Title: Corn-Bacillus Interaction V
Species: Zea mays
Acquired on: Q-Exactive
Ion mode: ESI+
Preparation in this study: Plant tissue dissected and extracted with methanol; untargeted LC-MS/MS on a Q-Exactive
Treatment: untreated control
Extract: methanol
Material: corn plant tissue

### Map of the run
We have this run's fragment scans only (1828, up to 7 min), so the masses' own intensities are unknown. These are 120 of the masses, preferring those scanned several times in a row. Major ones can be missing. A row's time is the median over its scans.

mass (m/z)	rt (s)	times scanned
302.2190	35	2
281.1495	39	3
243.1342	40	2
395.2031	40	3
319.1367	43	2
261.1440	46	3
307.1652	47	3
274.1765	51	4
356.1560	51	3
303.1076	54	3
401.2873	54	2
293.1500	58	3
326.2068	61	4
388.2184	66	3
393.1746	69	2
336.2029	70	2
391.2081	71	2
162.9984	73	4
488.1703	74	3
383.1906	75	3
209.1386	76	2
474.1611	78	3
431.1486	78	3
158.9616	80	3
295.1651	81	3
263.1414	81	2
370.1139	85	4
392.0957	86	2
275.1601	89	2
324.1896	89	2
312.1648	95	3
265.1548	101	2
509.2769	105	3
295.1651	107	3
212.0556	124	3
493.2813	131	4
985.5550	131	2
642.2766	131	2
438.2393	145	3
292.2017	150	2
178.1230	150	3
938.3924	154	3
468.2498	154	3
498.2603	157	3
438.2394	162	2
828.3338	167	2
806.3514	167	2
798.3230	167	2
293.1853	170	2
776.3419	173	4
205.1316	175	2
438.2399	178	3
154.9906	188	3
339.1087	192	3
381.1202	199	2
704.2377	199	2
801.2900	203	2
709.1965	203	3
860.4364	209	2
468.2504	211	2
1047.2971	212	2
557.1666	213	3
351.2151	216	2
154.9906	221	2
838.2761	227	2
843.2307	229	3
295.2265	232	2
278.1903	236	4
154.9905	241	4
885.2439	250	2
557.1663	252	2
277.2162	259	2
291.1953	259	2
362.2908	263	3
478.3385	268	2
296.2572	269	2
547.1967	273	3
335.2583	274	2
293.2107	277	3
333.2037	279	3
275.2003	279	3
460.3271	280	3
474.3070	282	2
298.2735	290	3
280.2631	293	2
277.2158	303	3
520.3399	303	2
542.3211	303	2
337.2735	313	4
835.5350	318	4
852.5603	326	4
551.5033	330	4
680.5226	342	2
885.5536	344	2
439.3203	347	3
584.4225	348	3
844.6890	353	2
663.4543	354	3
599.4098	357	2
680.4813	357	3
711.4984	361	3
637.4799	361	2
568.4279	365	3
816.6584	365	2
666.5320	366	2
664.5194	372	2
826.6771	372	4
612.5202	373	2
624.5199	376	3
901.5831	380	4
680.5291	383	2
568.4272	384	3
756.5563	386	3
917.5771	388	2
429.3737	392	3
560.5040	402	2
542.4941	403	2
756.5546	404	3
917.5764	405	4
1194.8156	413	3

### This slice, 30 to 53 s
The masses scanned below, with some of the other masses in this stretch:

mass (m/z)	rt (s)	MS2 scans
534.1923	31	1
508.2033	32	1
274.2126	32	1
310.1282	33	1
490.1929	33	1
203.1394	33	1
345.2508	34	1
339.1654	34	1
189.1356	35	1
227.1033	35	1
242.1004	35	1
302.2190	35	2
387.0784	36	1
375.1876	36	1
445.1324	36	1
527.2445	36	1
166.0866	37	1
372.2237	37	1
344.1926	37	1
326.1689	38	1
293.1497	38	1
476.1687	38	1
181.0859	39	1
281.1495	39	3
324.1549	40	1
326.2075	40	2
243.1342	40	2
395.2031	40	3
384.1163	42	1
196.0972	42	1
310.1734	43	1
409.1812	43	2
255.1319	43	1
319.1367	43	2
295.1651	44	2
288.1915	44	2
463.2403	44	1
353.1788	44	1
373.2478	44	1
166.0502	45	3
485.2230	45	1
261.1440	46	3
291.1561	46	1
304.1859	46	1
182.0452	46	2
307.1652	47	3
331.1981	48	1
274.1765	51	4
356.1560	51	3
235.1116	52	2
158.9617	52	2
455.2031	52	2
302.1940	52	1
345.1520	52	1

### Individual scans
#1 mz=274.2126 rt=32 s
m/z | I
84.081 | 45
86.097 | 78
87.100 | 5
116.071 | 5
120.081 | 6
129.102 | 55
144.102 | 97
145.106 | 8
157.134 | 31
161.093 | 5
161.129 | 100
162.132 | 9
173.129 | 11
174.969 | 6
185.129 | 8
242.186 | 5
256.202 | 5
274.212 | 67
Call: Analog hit: isoleucyl-lysine | CCC(C)C(N)C(=O)NC(CCCCN)C(=O)O | [M+H]+ | delta +14.0157 | +CH2. Formula C13H27N3O3, [M+H]+. Treat the relationship as a lead only.
Annotated peaks: m/z 84.081 C5H10N+; m/z 86.097 C5H12N+; m/z 116.071 C5H10NO2+; m/z 120.081 C8H10N+; m/z 129.102 C6H13N2O+; m/z 144.102 C7H14NO2+; m/z 157.134 C8H17N2O+; m/z 161.129 C7H17N2O2+; m/z 242.186 C12H24N3O2+ (loss of CH4O); m/z 256.202 C13H26N3O2+ (loss of H2O); m/z 274.212 precursor

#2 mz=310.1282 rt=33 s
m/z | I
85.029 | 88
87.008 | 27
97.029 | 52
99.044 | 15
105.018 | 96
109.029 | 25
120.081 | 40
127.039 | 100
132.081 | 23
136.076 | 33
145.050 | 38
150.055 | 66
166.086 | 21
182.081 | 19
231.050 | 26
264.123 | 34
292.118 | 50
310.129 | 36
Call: Tentative composition C15H20NO6+.
Annotated peaks: m/z 85.029 C4H5O2+; m/z 87.008 C3H3O3+; m/z 97.029 C5H5O2+; m/z 99.044 C5H7O2+; m/z 105.018 C3H5O4+; m/z 109.029 C6H5O2+; m/z 120.081 C8H10N+; m/z 127.039 C6H7O3+; m/z 132.081 C9H10N+; m/z 136.076 C8H10NO+; m/z 145.050 C6H9O4+; m/z 150.055 C8H8NO2+; m/z 166.086 C9H12NO2+; m/z 182.081 C9H12NO3+; m/z 264.123 C14H18NO4+ (loss of CH2O2); m/z 292.118 C15H18NO5+ (loss of H2O); m/z 310.129 precursor

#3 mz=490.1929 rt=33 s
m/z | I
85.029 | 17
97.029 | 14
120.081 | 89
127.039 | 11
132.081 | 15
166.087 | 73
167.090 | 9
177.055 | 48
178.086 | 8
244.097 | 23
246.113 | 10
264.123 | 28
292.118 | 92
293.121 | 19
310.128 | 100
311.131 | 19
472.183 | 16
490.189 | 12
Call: Likely formula C21H31NO12 ([M+H]+, ion C21H32NO12+). Likely class: Carboxylic acids and derivatives.
Annotated peaks: m/z 85.029 C4H5O2+; m/z 97.029 C5H5O2+; m/z 120.081 C8H10N+; m/z 127.039 C6H7O3+; m/z 132.081 C9H10N+; m/z 166.087 C9H12NO2+; m/z 177.055 C10H9O3+; m/z 178.086 C10H12NO2+; m/z 244.097 C14H14NO3+; m/z 246.113 C14H16NO3+; m/z 264.123 C14H18NO4+; m/z 292.118 C15H18NO5+; m/z 310.128 C15H20NO6+; m/z 472.183 C21H30NO11+ (loss of H2O); m/z 490.189 precursor
Candidates for C21H31NO12 [M+H]+, with the chance of each: O=C(O)C(Cc1ccccc1)NCC1(O)OCC(O)C(OC2OC(CO)C(O)C(O)C2O)C1O (0.24); O=C(O)C(Cc1ccccc1)NCC1(O)OC(CO)C(OC2OC(CO)C(O)C(O)C2O)C1O (in silico) (0.06); none of these (0.70)

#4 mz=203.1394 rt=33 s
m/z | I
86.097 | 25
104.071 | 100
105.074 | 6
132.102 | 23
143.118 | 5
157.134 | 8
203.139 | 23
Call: Likely formula C9H18N2O3 ([M+H]+, ion C9H19N2O3+). Likely class: Carboxylic acids and derivatives.
Annotated peaks: m/z 86.097 C5H12N+; m/z 104.071 C4H10NO2+ (loss of C5H9NO); m/z 132.102 C6H14NO2+ (loss of C3H5NO); m/z 143.118 C7H15N2O+ (loss of C2H4O2); m/z 157.134 C8H17N2O+ (loss of CH2O2); m/z 203.139 precursor

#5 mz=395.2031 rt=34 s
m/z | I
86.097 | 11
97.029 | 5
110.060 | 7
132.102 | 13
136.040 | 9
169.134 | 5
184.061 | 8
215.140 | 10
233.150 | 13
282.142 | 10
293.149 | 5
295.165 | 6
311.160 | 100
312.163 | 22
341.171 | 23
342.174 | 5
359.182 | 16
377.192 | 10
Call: Likely formula C16H30N2O9 ([M+H]+, ion C16H31N2O9+).
Annotated peaks: m/z 86.097 C5H12N+; m/z 97.029 C5H5O2+; m/z 110.060 C6H8NO+; m/z 132.102 C6H14NO2+; m/z 136.040 C7H6NO2+; m/z 169.134 C9H17N2O+; m/z 184.061 C8H10NO4+; m/z 215.140 C10H19N2O3+; m/z 233.150 C10H21N2O4+; m/z 293.149 C15H21N2O4+; m/z 295.165 C15H23N2O4+; m/z 311.160 C15H23N2O5+; m/z 341.171 C16H25N2O6+ (loss of 3 H2O); m/z 359.182 C16H27N2O7+ (loss of 2 H2O); m/z 377.192 C16H29N2O8+ (loss of H2O)

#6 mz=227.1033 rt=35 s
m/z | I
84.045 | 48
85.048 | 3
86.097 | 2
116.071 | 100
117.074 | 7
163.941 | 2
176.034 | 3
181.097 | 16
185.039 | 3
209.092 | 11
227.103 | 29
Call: PyroGlu-Pro, C10H14N2O4, [M+H]+, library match (level 2). SMILES O=C1CCC(C(=O)N2CCCC2C(=O)O)N1. Belongs to Carboxylic acids and derivatives.
Annotated peaks: m/z 84.045 C4H6NO+ (*C1CCC(=O)N1); m/z 86.097 C5H12N+; m/z 116.071 C5H10NO2+; m/z 181.097 C9H13N2O2+ (loss of CH2O2); m/z 209.092 C10H13N2O3+ (loss of H2O); m/z 227.103 precursor

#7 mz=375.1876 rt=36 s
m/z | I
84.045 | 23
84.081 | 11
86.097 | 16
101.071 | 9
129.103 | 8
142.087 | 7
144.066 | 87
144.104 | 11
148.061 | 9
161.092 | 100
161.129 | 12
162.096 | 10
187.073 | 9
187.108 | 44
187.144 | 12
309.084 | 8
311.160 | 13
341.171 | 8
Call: Likely formula C15H26N4O7 ([M+H]+, ion C15H27N4O7+).
Annotated peaks: m/z 84.045 C4H6NO+; m/z 84.081 C5H10N+; m/z 86.097 C5H12N+; m/z 101.071 C4H9N2O+; m/z 129.103 C6H13N2O+; m/z 142.087 C7H12NO2+; m/z 144.066 C6H10NO3+; m/z 148.061 C5H10NO4+; m/z 161.092 C6H13N2O3+; m/z 161.129 C7H17N2O2+; m/z 187.108 C8H15N2O3+; m/z 187.144 C9H19N2O2+

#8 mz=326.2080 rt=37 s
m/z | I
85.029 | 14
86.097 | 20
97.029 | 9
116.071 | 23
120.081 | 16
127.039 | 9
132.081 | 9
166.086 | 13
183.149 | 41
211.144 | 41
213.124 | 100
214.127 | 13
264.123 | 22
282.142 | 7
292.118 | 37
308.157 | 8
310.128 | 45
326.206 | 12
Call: Likely formula C16H27N3O4 ([M+H]+, ion C16H28N3O4+). Likely class: Polypeptides.
Annotated peaks: m/z 85.029 C4H5O2+; m/z 86.097 C5H12N+; m/z 97.029 C5H5O2+; m/z 116.071 C5H10NO2+; m/z 120.081 C8H10N+; m/z 127.039 C6H7O3+; m/z 132.081 C9H10N+; m/z 166.086 C9H12NO2+; m/z 183.149 C10H19N2O+; m/z 211.144 C11H19N2O2+; m/z 213.124 C10H17N2O3+; m/z 326.206 precursor
Candidates for C16H27N3O4 [M+H]+, with the chance of each: Ile-Pro-Pro, CCC(C)C(N)C(=O)N1CCCC1C(=O)N1CCCC1C(=O)O (0.23); Leu-Pro-Pro, CC(C)CC(N)C(=O)N1CCCC1C(=O)N1CCCC1C(=O)O (0.21); none of these (0.56)

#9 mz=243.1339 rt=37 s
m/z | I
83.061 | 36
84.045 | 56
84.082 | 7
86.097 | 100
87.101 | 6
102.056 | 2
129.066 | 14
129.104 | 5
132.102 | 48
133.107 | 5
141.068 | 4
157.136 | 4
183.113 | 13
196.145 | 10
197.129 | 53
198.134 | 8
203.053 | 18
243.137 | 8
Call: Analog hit: Pyroglutamylvaline | CC(C)C(NC(=O)C1CCC(=O)N1)C(=O)O | [M+H]+ | delta +14.0157 | +CH2. Formula C11H18N2O4, [M+H]+. The scaffold is a hypothesis.
Annotated peaks: m/z 84.045 C4H6NO+; m/z 84.082 C5H10N+; m/z 86.097 C5H12N+; m/z 129.066 C5H9N2O2+; m/z 132.102 C6H14NO2+; m/z 183.113 C9H15N2O2+ (loss of C2H4O2); m/z 197.129 C10H17N2O2+ (loss of CH2O2); m/z 243.137 precursor

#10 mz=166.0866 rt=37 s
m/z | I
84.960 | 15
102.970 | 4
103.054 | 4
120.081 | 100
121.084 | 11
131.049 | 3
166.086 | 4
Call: [M+H]+, C9H11NO2, NC(Cc1ccccc1)C(=O)O, Phenylalanine [level 2].
Annotated peaks: m/z 103.054 C8H7+ (loss of CH5NO2); m/z 120.081 C8H10N+ (loss of CH2O2); m/z 131.049 C9H7O+ (loss of H2O + NH3); m/z 166.086 precursor

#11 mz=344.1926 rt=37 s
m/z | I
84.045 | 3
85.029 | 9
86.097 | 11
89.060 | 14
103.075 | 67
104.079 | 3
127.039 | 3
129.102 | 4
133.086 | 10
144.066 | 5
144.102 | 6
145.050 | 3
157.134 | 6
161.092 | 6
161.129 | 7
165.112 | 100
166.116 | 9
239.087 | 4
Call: Likely formula C13H26O9 ([M+NH4]+, ion C13H30NO9+). Likely class: Organooxygen compounds.
Annotated peaks: m/z 85.029 C4H5O2+; m/z 89.060 C4H9O2+; m/z 103.075 C5H11O2+; m/z 133.086 C6H13O3+; m/z 165.112 C7H17O4+
Candidates for C13H26O9 [M+NH4]+, with the chance of each: COCCOCCOCCOC1OC(CO)C(O)C(O)C1O (in silico) (0.20); none of these (0.80)

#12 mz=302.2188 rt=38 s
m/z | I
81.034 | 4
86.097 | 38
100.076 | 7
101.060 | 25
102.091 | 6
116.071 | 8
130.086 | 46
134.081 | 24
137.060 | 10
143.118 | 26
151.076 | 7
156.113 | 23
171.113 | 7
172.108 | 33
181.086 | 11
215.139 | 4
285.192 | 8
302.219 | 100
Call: Likely formula C13H27N5O3 ([M+H]+, ion C13H28N5O3+). Likely class: Carboxylic acids and derivatives.
Annotated peaks: m/z 81.034 C5H5O+; m/z 86.097 C5H12N+; m/z 100.076 C5H10NO+; m/z 101.060 C5H9O2+; m/z 102.091 C5H12NO+; m/z 116.071 C5H10NO2+; m/z 130.086 C6H12NO2+; m/z 134.081 C5H12NO3+; m/z 137.060 C8H9O2+; m/z 143.118 C7H15N2O+; m/z 151.076 C9H11O2+; m/z 156.113 C7H14N3O+; m/z 171.113 C8H15N2O2+; m/z 172.108 C7H14N3O2+; m/z 215.139 C10H19N2O3+ (loss of C3H9N3); m/z 285.192 C13H25N4O3+ (loss of NH3); m/z 302.219 precursor

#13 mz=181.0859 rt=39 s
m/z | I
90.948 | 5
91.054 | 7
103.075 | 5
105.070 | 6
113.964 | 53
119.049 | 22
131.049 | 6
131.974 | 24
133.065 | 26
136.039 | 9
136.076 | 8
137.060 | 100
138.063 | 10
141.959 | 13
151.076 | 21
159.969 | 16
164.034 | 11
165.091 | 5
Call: Composition C10H13O3+; not identified further.
Annotated peaks: m/z 91.054 C7H7+ (loss of C3H6O3); m/z 105.070 C8H9+ (loss of C2H4O3); m/z 119.049 C8H7O+ (loss of C2H6O2); m/z 131.049 C9H7O+; m/z 133.065 C9H9O+ (loss of CH4O2); m/z 137.060 C8H9O2+ (loss of C2H4O); m/z 151.076 C9H11O2+ (loss of CH2O)
Candidates, with the chance of each: Coniferyl alcohol, COc1cc(C=CCO)ccc1O as [M+H]+ (0.45); 1-(4-hydroxy-3-methoxyphenyl)propane-1,3-diol, COc1cc(C(O)CCO)ccc1O as [M+H-H2O]+ (0.03); 2-methoxy-4-[(oxiran-2-yl)methyl]phenol, COc1cc(CC2CO2)ccc1O as [M+H]+ (0.03); none of these (0.49)

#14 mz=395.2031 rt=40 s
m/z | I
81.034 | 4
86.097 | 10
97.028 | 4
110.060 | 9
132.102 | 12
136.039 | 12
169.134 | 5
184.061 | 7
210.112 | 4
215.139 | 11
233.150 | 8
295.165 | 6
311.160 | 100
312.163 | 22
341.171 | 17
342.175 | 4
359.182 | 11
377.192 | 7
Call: Likely formula C16H30N2O9 ([M+H]+, ion C16H31N2O9+). Likely class: Carboxylic acids and derivatives.
Annotated peaks: m/z 81.034 C5H5O+; m/z 86.097 C5H12N+; m/z 97.028 C5H5O2+; m/z 110.060 C6H8NO+; m/z 132.102 C6H14NO2+; m/z 136.039 C7H6NO2+; m/z 169.134 C9H17N2O+; m/z 184.061 C8H10NO4+; m/z 210.112 C11H16NO3+; m/z 215.139 C10H19N2O3+; m/z 233.150 C10H21N2O4+; m/z 295.165 C15H23N2O4+; m/z 311.160 C15H23N2O5+; m/z 341.171 C16H25N2O6+ (loss of 3 H2O); m/z 359.182 C16H27N2O7+ (loss of 2 H2O); m/z 377.192 C16H29N2O8+ (loss of H2O)

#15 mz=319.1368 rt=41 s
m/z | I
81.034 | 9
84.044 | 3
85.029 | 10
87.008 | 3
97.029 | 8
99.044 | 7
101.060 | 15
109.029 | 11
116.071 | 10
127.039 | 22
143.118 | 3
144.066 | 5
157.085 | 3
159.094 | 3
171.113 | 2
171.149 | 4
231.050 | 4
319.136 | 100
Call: Likely formula C12H24O8 ([M+Na]+, ion C12H24NaO8+). A better scan would help confirm this.
Annotated peaks: m/z 81.034 C5H5O+; m/z 85.029 C4H5O2+; m/z 87.008 C3H3O3+; m/z 97.029 C5H5O2+; m/z 99.044 C5H7O2+; m/z 101.060 C5H9O2+; m/z 109.029 C6H5O2+; m/z 127.039 C6H7O3+; m/z 157.085 C6H14NaO3+; m/z 319.136 precursor

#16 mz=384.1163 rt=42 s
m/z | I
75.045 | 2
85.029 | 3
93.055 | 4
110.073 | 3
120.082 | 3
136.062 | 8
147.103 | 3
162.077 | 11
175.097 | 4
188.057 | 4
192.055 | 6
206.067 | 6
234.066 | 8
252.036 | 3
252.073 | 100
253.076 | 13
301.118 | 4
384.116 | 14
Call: S-N6-succinyladenosine, C14H17N5O8, [M+H]+, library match (level 2). SMILES O=C(O)CC(Nc1ncnc2c1ncn2C1OC(CO)C(O)C1O)C(=O)O. Class: Nucleosides, nucleotides, and analogues / Purine nucleosides.
Annotated peaks: m/z 85.029 C4H5O2+; m/z 136.062 C5H6N5+ protonated adenine; m/z 162.077 C7H8N5+; m/z 206.067 C8H8N5O2+; m/z 252.073 C9H10N5O4+ (*n1cnc2c(NC(CC(=O)O)C(=O)O)ncnc21); m/z 384.116 precursor

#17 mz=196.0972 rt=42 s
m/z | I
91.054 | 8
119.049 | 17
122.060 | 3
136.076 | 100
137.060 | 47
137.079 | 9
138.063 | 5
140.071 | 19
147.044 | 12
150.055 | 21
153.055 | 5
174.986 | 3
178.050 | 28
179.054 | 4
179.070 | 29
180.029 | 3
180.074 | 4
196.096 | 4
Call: Formula C10H13NO3, ion [M+H]+. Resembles Tyrosine methyl ester (COC(=O)C(N)Cc1ccc(O)cc1) but not peak for peak; possibly an isomer. Belongs to Organic acids and derivatives > Carboxylic acids and derivatives.
Annotated peaks: m/z 91.054 C7H7+; m/z 119.049 C8H7O+ (loss of C2H7NO2); m/z 136.076 C8H10NO+ (loss of C2H4O2); m/z 137.060 C8H9O2+ (loss of C2H5NO); m/z 147.044 C9H7O2+; m/z 179.070 C10H11O3+ (loss of NH3); m/z 196.096 precursor

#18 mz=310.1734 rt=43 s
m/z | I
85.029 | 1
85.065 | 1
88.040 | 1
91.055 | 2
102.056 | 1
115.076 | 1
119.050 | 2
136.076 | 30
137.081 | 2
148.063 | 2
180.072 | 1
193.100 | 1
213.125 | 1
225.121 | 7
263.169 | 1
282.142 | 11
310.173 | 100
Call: Likely formula C13H25N3O4 ([M+Na]+, ion C13H25N3NaO4+). Another ion of the same compound would help confirm this.
Annotated peaks: m/z 91.055 C7H7+; m/z 136.076 C8H10NO+; m/z 225.121 C9H18N2NaO3+ (loss of C4H7NO); m/z 282.142 C11H21N3NaO4+ (loss of C2H4); m/z 310.173 precursor

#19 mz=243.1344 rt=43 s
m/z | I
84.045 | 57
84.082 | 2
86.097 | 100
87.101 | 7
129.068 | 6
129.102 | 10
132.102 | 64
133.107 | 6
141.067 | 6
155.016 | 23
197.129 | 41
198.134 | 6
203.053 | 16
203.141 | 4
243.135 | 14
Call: Likely formula C11H18N2O4 ([M+H]+, ion C11H19N2O4+). Likely class: Carboxylic acids and derivatives.
Annotated peaks: m/z 84.045 C4H6NO+; m/z 86.097 C5H12N+; m/z 129.102 C6H13N2O+; m/z 132.102 C6H14NO2+; m/z 197.129 C10H17N2O2+ (loss of CH2O2); m/z 243.135 precursor
Candidates for C11H18N2O4 [M+H]+, with the chance of each: Pyroglutamylleucine, CC(C)CC(NC(=O)C1CCC(=O)N1)C(=O)O (0.13); CC(C)CC1NC(=O)C(CCC(=O)O)NC1=O (0.03); none of these (0.84)

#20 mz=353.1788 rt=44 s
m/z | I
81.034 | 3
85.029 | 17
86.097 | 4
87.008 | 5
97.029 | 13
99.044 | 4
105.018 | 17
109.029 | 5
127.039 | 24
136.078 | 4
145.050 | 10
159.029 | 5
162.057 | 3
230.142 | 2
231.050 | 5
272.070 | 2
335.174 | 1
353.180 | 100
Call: Likely formula C14H26N4O5 ([M+Na]+, ion C14H26N4NaO5+). Another ion of the same compound would help confirm this.
Annotated peaks: m/z 81.034 C5H5O+; m/z 85.029 C4H5O2+; m/z 86.097 C5H12N+; m/z 87.008 C3H3O3+; m/z 97.029 C5H5O2+; m/z 99.044 C5H7O2+; m/z 105.018 C3H5O4+; m/z 109.029 C6H5O2+; m/z 127.039 C6H7O3+; m/z 145.050 C6H9O4+; m/z 159.029 C6H7O5+; m/z 353.180 precursor

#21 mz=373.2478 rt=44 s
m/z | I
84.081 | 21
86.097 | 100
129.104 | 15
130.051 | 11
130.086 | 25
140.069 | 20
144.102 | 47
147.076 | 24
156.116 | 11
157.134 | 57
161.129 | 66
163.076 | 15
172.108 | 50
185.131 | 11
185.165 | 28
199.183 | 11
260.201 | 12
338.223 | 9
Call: Fragments with one fitting formula: 157.134 C8H17N2O+, 147.076 C5H11N2O3+, 86.097 C5H12N+, 84.081 C5H10N+. Often a marker: 86.097 (leucine or isoleucine immonium), 84.081 (lysine or pipecolate immonium); isomers are possible. Formula candidates: C22H33N2O3+, score 0.10.

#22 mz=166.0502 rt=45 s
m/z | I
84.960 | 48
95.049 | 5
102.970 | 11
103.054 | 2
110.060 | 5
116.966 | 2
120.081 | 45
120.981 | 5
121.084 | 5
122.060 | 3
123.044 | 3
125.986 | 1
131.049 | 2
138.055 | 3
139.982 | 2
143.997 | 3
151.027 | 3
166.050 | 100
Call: Tentative composition C8H8NO3+. A better scan would help confirm this. Much of the strong signal is not assigned to this ion.

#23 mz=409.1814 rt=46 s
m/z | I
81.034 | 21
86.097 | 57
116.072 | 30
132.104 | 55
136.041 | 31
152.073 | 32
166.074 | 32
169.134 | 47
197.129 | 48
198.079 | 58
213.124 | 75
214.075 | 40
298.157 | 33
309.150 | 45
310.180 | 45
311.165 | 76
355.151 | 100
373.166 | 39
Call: Tentative composition C16H29N2O10+. A better scan would help confirm this.
Annotated peaks: m/z 81.034 C5H5O+; m/z 86.097 C5H12N+; m/z 166.074 C8H10N2O2+•; m/z 169.134 C9H17N2O+; m/z 197.129 C10H17N2O2+; m/z 198.079 C12H10N2O+•; m/z 213.124 C10H17N2O3+; m/z 214.075 C12H10N2O2+•; m/z 355.151 C16H23N2O7+ (loss of 3 H2O)
Candidates for C16H28N2O10 [M+H]+, with the chance of each: N-(1-deoxyfructos-1-yl)-isoleucyl-aspartate, CCC(C)C(NCC1(O)OCC(O)C(O)C1O)C(=O)NC(CC(=O)O)C(=O)O (0.25); none of these (0.75)

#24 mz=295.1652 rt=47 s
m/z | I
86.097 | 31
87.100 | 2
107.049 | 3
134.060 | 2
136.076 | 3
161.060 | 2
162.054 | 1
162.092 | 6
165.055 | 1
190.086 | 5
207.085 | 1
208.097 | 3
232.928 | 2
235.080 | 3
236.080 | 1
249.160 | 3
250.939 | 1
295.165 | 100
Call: Tentative composition C15H23N2O4+.
Annotated peaks: m/z 86.097 C5H12N+; m/z 107.049 C7H7O+; m/z 134.060 C8H8NO+; m/z 136.076 C8H10NO+; m/z 161.060 C10H9O2+; m/z 162.092 C10H12NO+; m/z 190.086 C11H12NO2+; m/z 208.097 C11H14NO3+ (loss of C4H9NO); m/z 249.160 C14H21N2O2+ (loss of CH2O2); m/z 295.165 precursor
Candidates for C15H22N2O4 [M+H]+, with the chance of each: H-Leu-Tyr-OH, CC(C)CC(N)C(=O)NC(Cc1ccc(O)cc1)C(=O)O (0.15); Ile-Tyr, CCC(C)C(N)C(=O)NC(Cc1ccc(O)cc1)C(=O)O (0.05); none of these (0.80)

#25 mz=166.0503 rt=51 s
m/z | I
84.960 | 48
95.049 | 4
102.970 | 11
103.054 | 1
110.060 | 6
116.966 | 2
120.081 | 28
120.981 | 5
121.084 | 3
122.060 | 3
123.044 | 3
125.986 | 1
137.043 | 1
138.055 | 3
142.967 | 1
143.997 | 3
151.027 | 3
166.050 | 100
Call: Composition C8H8NO3+; not identified further. A better scan would help confirm this.

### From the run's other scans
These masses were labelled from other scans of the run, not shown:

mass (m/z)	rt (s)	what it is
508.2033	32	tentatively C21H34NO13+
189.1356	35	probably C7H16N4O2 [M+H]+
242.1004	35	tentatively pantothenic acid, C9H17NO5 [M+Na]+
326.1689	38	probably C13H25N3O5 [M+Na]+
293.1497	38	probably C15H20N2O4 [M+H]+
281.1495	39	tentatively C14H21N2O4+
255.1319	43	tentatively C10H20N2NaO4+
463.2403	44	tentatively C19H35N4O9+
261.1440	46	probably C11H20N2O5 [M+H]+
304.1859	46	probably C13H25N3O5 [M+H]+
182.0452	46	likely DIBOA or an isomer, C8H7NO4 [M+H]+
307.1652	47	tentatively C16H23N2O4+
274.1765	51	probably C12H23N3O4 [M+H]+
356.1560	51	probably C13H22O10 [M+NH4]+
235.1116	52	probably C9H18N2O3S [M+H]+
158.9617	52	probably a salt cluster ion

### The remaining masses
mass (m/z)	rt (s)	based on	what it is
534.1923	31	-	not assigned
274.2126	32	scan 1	probably C13H27N3O3 [M+H]+
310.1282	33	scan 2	tentatively C15H20NO6+
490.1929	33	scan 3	probably C21H31NO12 [M+H]+
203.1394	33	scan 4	probably C9H18N2O3 [M+H]+
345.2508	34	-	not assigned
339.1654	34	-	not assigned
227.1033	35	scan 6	putatively PyroGlu-Pro, C10H14N2O4 [M+H]+
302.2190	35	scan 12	probably C13H27N5O3 [M+H]+
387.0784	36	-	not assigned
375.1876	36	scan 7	probably C15H26N4O7 [M+H]+
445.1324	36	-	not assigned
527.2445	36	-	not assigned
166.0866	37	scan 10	putatively Phenylalanine, C9H11NO2 [M+H]+
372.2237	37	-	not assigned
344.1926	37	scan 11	probably C13H26O9 [M+NH4]+
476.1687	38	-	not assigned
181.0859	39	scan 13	C10H13O3+
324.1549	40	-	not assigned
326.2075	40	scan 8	probably C16H27N3O4 [M+H]+
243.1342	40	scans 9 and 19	probably C11H18N2O4 [M+H]+
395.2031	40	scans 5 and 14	probably C16H30N2O9 [M+H]+
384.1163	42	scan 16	putatively S-N6-succinyladenosine, C14H17N5O8 [M+H]+
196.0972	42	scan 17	tentatively Tyrosine methyl ester or an isomer, C10H13NO3 [M+H]+
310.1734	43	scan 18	probably C13H25N3O4 [M+Na]+
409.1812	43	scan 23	tentatively C16H29N2O10+
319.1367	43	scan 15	probably C12H24O8 [M+Na]+
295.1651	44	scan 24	tentatively C15H23N2O4+
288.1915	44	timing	probably [M+H]+ of the molecule that gives 310.1734 (C13H25N3O4)
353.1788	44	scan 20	probably C14H26N4O5 [M+Na]+
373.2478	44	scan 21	not assigned
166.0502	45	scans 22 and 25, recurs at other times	tentatively C8H8NO3+ (the spectrum may be mixed) (perhaps background, or a peak's tail)
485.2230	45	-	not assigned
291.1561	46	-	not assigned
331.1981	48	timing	probably [M+H]+ of the molecule that gives 353.1788 (C14H26N4O5)
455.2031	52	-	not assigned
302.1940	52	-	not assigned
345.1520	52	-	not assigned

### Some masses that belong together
- At 43 s, 2 masses probably come from one molecule, C13H25N3O4: 310.1734 [M+Na]+ and 288.1915 [M+H]+.
- At 44 s, 2 masses probably come from one molecule, C14H26N4O5: 353.1788 [M+Na]+ and 331.1981 [M+H]+.